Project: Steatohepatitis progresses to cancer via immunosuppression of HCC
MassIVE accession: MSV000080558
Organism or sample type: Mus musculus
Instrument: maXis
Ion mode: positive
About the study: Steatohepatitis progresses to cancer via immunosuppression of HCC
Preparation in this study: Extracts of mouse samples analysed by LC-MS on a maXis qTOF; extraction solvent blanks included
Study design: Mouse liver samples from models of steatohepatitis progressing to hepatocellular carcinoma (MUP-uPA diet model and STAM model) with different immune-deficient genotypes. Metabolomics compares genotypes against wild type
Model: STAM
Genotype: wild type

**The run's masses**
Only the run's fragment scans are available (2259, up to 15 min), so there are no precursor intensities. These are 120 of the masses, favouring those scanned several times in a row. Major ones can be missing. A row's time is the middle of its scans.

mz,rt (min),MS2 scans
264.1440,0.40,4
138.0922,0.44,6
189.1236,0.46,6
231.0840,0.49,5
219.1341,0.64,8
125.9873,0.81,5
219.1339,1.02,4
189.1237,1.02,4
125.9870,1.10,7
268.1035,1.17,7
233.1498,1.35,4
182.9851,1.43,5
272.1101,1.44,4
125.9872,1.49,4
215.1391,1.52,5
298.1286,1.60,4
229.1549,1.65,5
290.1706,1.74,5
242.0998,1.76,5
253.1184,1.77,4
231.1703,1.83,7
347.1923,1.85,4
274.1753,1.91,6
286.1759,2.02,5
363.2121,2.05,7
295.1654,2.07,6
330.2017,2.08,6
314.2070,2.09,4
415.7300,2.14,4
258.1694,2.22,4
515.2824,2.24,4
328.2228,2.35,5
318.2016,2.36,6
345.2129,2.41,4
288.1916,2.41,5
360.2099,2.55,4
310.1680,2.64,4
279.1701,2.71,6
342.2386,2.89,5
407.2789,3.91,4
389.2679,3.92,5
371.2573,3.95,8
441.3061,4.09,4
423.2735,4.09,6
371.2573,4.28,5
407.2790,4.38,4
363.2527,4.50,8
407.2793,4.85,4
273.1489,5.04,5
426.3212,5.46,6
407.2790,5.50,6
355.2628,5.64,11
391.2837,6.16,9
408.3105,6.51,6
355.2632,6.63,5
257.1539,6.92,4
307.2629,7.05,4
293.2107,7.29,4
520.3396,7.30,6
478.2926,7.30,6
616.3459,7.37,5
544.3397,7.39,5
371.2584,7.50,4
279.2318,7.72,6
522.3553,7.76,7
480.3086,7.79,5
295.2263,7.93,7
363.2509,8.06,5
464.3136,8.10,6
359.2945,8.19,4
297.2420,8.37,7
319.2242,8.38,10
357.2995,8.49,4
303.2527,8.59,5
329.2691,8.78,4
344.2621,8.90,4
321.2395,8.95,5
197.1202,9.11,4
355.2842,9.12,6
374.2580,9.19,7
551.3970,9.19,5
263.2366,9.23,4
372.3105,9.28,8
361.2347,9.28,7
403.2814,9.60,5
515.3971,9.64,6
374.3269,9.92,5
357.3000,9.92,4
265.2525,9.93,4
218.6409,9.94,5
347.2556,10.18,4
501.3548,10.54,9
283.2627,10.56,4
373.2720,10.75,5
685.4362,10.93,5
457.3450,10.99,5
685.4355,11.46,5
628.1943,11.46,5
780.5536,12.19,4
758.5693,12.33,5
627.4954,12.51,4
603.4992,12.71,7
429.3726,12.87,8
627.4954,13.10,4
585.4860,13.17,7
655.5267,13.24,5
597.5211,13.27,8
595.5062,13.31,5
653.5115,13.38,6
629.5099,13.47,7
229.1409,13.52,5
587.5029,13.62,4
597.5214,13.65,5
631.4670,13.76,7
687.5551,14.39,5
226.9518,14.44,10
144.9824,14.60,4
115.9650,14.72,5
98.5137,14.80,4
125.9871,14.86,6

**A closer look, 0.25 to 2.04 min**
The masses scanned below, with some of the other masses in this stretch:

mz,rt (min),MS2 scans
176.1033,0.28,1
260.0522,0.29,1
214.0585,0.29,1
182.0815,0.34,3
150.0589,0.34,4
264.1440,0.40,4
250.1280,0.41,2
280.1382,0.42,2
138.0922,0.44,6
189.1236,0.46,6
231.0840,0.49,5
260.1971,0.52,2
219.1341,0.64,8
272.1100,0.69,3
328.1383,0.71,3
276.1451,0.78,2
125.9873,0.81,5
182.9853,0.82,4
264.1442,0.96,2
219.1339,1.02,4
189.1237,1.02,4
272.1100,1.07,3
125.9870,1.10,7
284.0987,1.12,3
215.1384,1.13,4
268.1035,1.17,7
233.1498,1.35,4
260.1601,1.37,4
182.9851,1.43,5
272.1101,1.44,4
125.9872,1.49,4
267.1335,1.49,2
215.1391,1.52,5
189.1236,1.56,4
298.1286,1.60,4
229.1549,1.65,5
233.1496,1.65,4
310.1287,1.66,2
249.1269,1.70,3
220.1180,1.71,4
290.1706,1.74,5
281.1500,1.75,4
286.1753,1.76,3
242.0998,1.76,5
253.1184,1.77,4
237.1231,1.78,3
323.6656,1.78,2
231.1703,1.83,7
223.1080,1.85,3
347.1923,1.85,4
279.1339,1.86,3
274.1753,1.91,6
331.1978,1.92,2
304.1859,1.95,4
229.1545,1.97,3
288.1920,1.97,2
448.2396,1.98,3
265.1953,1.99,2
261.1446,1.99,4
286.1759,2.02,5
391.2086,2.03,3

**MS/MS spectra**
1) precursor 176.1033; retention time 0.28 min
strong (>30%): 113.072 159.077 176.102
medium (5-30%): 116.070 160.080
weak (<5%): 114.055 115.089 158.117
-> Citrulline, C6H13N3O3, [M+H]+, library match (level 2). SMILES NC(=O)NCCCC(N)C(=O)O. (Organic acids and derivatives > Carboxylic acids and derivatives).
Fragment ions:
- 113.072: C5H9N2O+ (CH5NO2 lost)
- 114.055: C5H8NO2+ (CH6N2O lost)
- 116.070: C5H10NO2+ (*CCCC(N)C(=O)O)
- 159.077: C6H11N2O3+ (NH3 lost)
- 176.102: C6H14N3O3+ (precursor)

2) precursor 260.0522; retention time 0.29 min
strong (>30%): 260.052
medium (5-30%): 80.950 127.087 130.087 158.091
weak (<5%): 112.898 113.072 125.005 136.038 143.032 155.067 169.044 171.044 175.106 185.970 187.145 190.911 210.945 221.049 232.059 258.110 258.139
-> Losses from the precursor: CO to 232.059.

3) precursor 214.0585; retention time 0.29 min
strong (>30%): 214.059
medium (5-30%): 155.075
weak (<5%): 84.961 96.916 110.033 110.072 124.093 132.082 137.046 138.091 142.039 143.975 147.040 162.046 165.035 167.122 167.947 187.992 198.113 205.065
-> Elutes with scan 1, and together they fit one molecule, C6H13N3O3, as [M+H]+ there and [M+K]+ here. So this ion is probably C6H13KN3O3+.

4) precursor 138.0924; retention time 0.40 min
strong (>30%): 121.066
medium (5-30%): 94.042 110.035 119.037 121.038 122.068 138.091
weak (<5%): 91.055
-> Losses from the precursor: NH3 to 121.066. Fragments with one fitting formula: 121.066 C8H9O+.

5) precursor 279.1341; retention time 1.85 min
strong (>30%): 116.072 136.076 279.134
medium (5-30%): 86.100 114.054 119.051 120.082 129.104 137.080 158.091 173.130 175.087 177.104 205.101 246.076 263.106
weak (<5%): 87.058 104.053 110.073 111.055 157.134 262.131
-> [M+H]+ of C14H18N2O4; probably tyrosyl-proline, NC(Cc1ccc(O)cc1)C(=O)N1CCCC1C(=O)O or a near isomer. (p = 0.75). Likely class: Carboxylic acids and derivatives.
Chance of each structure for C14H18N2O4 [M+H]+:
- 43% tyrosyl-proline, NC(Cc1ccc(O)cc1)C(=O)N1CCCC1C(=O)O
- 57% none of these
Fragment ions:
- 111.055: C5H7N2O+
- 116.072: C5H10NO2+
- 120.082: C8H10N+
- 136.076: C8H10NO+
- 175.087: C10H11N2O+
- 177.104: C10H13N2O+
- 279.134: C14H19N2O4+ (precursor)

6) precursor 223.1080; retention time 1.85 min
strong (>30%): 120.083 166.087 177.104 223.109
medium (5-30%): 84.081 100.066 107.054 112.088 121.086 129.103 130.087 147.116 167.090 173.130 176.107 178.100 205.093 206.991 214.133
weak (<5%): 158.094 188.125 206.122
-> [M+H]+ of C11H14N2O3; probably Glycyl-phenylalanine, NCC(=O)NC(Cc1ccccc1)C(=O)O or a near isomer. (p = 0.84). Likely class: Carboxylic acids and derivatives. A better scan would help confirm this.
Fragment ions:
- 84.081: C5H10N+
- 130.087: C6H12NO2+ (C5H3NO lost)
- 166.087: C9H12NO2+ (C2H3NO lost)
- 177.104: C10H13N2O+ (CH2O2 lost)
- 223.109: C11H15N2O3+ (precursor)

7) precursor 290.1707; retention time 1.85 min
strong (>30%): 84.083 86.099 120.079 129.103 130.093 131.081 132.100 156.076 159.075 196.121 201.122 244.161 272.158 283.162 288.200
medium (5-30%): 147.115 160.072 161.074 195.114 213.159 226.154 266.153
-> Ion formula C12H24N3O5+; adduct and structure open.

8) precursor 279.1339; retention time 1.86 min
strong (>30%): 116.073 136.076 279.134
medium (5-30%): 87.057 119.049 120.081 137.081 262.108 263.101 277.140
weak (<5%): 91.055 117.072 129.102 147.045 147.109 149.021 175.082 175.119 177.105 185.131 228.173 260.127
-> Likely formula C14H18N2O4 ([M+H]+, ion C14H19N2O4+). (p = 0.90). Likely class: Carboxylic acids and derivatives. A better scan would help confirm this.
Fragment ions:
- 91.055: C7H7+
- 119.049: C8H7O+
- 120.081: C8H10N+
- 136.076: C8H10NO+
- 147.045: C9H7O2+
- 262.108: C14H16NO4+ (NH3 lost)
- 279.134: C14H19N2O4+ (precursor)

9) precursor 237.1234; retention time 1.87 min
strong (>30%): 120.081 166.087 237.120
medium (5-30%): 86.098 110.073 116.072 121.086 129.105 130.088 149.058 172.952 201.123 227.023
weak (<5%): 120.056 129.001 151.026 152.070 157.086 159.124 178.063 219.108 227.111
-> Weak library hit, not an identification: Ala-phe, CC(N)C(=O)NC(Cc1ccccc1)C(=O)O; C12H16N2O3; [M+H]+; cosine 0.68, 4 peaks. Candidate ion formulas, none certain: C12H17N2O3+, score 0.45. Fragments with one fitting formula: 120.081 C8H10N+.

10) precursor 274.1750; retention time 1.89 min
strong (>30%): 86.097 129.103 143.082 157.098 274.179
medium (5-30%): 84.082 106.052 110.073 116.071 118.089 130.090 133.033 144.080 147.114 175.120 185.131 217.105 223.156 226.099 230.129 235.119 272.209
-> Likely formula C12H23N3O4 ([M+H]+, ion C12H24N3O4+). A better scan would help confirm this. (p = 0.71).
Chance of each structure for C12H23N3O4 [M+H]+:
- 25% Ala-Ala-Leu, CC(C)CC(NC(=O)C(C)NC(=O)C(C)N)C(=O)O
- 6% Ala-Ala-Ile, CCC(C)C(NC(=O)C(C)NC(=O)C(C)N)C(=O)O
- 69% none of these
Fragment ions:
- 84.082: C5H10N+
- 86.097: C5H12N+
- 106.052: C6H6N2+•
- 116.071: C5H10NO2+
- 129.103: C6H13N2O+
- 143.082: C6H11N2O2+
- 147.114: C6H15N2O2+
- 157.098: C7H13N2O2+
- 274.179: C12H24N3O4+ (precursor)

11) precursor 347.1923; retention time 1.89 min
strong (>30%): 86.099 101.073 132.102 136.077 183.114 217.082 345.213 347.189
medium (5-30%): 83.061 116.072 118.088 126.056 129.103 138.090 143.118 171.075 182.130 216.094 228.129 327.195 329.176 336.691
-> Fragments with one fitting formula: 136.077 C8H10NO+, 129.103 C6H13N2O+, 126.056 C6H8NO2+, 116.072 C5H10NO2+, 83.061 C4H7N2+.

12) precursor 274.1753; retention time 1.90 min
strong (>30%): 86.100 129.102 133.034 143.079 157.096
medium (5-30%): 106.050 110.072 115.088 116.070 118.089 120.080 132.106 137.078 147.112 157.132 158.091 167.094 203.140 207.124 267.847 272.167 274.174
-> Ion formula C12H24N3O4+; adduct and structure open. A better scan would help confirm this.

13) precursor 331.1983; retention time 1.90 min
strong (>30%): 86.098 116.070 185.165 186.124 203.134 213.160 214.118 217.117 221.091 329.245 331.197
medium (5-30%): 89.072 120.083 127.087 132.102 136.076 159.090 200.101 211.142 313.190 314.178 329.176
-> Ion formula C14H27N4O5+; adduct and structure open. A better scan would help confirm this.

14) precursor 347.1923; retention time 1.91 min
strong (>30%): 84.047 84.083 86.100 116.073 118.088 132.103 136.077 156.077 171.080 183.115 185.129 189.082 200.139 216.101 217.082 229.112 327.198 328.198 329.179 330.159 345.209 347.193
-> Best ion formula, uncertain: C14H27N4O6+. A better scan would help confirm this.

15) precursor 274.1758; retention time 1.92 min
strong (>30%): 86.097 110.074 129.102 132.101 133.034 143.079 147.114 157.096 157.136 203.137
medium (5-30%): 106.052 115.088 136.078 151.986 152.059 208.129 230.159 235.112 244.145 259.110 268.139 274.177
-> Ion formula C12H24N3O4+; adduct and structure open. A better scan would help confirm this.

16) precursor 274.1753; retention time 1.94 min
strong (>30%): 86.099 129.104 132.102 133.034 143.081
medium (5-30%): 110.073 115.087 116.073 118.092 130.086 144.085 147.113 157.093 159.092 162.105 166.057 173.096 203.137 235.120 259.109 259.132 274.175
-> Likely formula C12H23N3O4 ([M+H]+, ion C12H24N3O4+). A better scan would help confirm this. (p = 0.76).
Chance of each structure for C12H23N3O4 [M+H]+:
- 25% Ala-Ala-Leu, CC(C)CC(NC(=O)C(C)NC(=O)C(C)N)C(=O)O
- 6% Ala-Ala-Ile, CCC(C)C(NC(=O)C(C)NC(=O)C(C)N)C(=O)O
- 69% none of these
Fragment ions:
- 115.087: C5H11N2O+
- 129.104: C6H13N2O+
- 130.086: C6H12NO2+
- 132.102: C6H14NO2+
- 143.081: C6H11N2O2+
- 147.113: C6H15N2O2+
- 159.092: C10H11N2+
- 162.105: C11H14O+•
- 173.096: C10H11N3+•
- 274.175: C12H24N3O4+ (precursor)

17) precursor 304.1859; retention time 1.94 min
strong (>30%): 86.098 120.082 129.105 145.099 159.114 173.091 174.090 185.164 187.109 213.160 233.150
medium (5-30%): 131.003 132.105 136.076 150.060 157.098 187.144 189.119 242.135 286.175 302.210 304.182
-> Best ion formula, uncertain: C13H26N3O5+. A better scan would help confirm this.

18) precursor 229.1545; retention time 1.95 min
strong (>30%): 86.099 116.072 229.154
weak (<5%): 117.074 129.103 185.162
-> Likely formula C11H20N2O3 ([M+H]+, ion C11H21N2O3+). (p = 0.92). Likely class: Carboxylic acids and derivatives. A better scan would help confirm this.
Fragment ions:
- 116.072: C5H10NO2+
- 129.103: C6H13N2O+
- 229.154: C11H21N2O3+ (precursor)

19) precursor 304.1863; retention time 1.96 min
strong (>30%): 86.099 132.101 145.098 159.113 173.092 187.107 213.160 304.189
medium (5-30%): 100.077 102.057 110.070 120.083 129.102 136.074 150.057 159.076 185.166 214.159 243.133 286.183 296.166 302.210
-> Best ion formula, uncertain: C13H26N3O5+. A better scan would help confirm this.

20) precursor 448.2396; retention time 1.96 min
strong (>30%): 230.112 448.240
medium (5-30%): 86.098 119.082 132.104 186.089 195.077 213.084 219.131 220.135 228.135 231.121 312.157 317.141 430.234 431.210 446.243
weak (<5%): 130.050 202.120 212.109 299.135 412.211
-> Best ion formula, uncertain: C18H34N5O8+. A better scan would help confirm this.

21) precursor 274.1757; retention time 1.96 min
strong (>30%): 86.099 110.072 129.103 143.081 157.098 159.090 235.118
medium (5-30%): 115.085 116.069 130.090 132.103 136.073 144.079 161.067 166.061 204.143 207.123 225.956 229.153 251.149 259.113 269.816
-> Ion formula C12H24N3O4+; adduct and structure open. A better scan would help confirm this.

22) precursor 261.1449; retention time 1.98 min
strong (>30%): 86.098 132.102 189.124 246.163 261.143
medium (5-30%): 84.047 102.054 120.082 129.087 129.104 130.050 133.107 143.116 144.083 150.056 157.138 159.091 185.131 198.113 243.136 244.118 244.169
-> Losses from the precursor: H2O to 243.136, C5H7NO3 to 132.102. Fragments with one fitting formula: 132.102 C6H14NO2+, 130.050 C5H8NO3+.

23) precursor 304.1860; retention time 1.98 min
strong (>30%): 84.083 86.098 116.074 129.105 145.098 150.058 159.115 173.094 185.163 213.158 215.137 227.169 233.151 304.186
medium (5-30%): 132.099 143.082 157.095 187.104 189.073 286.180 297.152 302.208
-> Best ion formula, uncertain: C13H26N3O5+. This ion alone may not settle the call.

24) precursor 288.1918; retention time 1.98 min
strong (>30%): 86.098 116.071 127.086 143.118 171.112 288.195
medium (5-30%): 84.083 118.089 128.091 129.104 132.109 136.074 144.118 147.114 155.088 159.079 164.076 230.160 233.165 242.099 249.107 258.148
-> Best ion formula, uncertain: C13H26N3O4+. A better scan would help confirm this.

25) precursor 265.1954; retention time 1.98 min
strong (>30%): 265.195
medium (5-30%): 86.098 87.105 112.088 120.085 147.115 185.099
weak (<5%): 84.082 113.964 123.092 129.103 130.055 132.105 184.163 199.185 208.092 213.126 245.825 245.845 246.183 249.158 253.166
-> Not annotated.

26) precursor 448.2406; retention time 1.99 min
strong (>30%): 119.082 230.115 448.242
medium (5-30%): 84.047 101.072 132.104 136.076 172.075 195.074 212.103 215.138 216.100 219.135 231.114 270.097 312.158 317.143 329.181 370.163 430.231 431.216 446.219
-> Best ion formula, uncertain: C18H34N5O8+. (p = 0.79).
Fragment ions:
- 101.072: C4H9N2O+
- 119.082: C4H11N2O2+
- 136.076: C8H10NO+
- 195.074: C4H11N4O5+
- 212.103: C9H14N3O3+
- 219.135: C9H19N2O4+
- 230.115: C9H16N3O4+
- 231.114: C13H15N2O2+
- 370.163: C16H24N3O7+
- 430.231: C18H32N5O7+ (H2O lost)
- 431.216: C18H31N4O8+ (NH3 lost)
- 448.242: C18H34N5O8+ (precursor)

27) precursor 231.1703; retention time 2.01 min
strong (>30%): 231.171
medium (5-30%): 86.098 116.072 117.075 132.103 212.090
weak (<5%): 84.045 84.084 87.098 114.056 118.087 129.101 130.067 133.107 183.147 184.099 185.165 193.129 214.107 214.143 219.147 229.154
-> Ion formula C11H23N2O3+; adduct and structure open. A better scan would help confirm this.

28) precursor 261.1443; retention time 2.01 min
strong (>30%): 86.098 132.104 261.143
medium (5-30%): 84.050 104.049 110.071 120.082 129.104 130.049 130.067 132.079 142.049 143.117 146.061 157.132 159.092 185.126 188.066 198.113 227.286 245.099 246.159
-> Fragments with one fitting formula: 159.092 C10H11N2+, 120.082 C8H10N+, 110.071 C5H8N3+.

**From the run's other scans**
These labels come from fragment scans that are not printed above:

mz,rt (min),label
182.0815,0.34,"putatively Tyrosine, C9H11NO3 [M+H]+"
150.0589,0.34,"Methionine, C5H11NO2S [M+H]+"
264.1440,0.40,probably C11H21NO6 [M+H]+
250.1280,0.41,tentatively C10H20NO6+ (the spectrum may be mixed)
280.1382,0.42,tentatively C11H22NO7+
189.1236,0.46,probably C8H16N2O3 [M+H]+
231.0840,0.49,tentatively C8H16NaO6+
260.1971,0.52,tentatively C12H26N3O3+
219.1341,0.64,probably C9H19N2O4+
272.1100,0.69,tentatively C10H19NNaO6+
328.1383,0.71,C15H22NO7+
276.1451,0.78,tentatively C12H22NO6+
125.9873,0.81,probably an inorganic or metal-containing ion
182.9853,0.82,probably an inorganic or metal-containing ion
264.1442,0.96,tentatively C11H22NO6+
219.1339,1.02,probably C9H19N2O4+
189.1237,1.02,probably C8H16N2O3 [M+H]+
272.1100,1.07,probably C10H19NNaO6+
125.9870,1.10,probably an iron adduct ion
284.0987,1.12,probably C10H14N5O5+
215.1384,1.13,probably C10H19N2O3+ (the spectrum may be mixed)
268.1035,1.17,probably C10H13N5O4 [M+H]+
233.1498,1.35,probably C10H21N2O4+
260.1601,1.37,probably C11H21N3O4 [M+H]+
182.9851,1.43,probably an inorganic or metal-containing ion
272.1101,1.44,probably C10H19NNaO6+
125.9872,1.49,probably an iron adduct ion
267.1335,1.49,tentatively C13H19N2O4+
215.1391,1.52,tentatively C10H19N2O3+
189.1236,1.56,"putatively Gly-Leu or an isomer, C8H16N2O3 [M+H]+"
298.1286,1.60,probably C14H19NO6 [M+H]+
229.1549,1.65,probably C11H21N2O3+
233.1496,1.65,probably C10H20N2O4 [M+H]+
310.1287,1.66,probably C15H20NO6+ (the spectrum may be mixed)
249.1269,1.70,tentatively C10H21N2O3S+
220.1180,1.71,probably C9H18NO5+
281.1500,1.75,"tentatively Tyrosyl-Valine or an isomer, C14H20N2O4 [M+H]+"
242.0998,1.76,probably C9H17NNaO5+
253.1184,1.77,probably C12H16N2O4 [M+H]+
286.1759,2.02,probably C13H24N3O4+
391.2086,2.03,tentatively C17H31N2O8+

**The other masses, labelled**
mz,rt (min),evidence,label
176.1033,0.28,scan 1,"putatively Citrulline, C6H13N3O3 [M+H]+"
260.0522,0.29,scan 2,not assigned
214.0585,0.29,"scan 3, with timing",probably [M+K]+ of the molecule that gives 176.1033 (putatively Citrulline)
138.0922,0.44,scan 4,not assigned
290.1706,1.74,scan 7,probably C12H24N3O5+
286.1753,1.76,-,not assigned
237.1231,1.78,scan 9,not assigned
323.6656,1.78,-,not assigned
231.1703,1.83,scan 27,probably C11H23N2O3+
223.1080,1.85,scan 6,"likely Glycyl-phenylalanine or an isomer, C11H14N2O3 [M+H]+"
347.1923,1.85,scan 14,tentatively C14H27N4O6+
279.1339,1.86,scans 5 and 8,"likely tyrosyl-proline or an isomer, C14H18N2O4 [M+H]+"
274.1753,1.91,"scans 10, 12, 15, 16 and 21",probably C12H23N3O4 [M+H]+
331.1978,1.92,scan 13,probably C14H27N4O5+
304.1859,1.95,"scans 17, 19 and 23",tentatively C13H26N3O5+
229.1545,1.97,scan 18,probably C11H20N2O3 [M+H]+
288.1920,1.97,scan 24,tentatively C13H26N3O4+
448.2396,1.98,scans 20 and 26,tentatively C18H34N5O8+
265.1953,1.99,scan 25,not assigned
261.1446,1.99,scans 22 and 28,not assigned

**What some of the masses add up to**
- At 0.28 min, 2 masses probably come from one molecule, putatively Citrulline (C6H13N3O3): 176.1033 [M+H]+ and 214.0585 [M+K]+.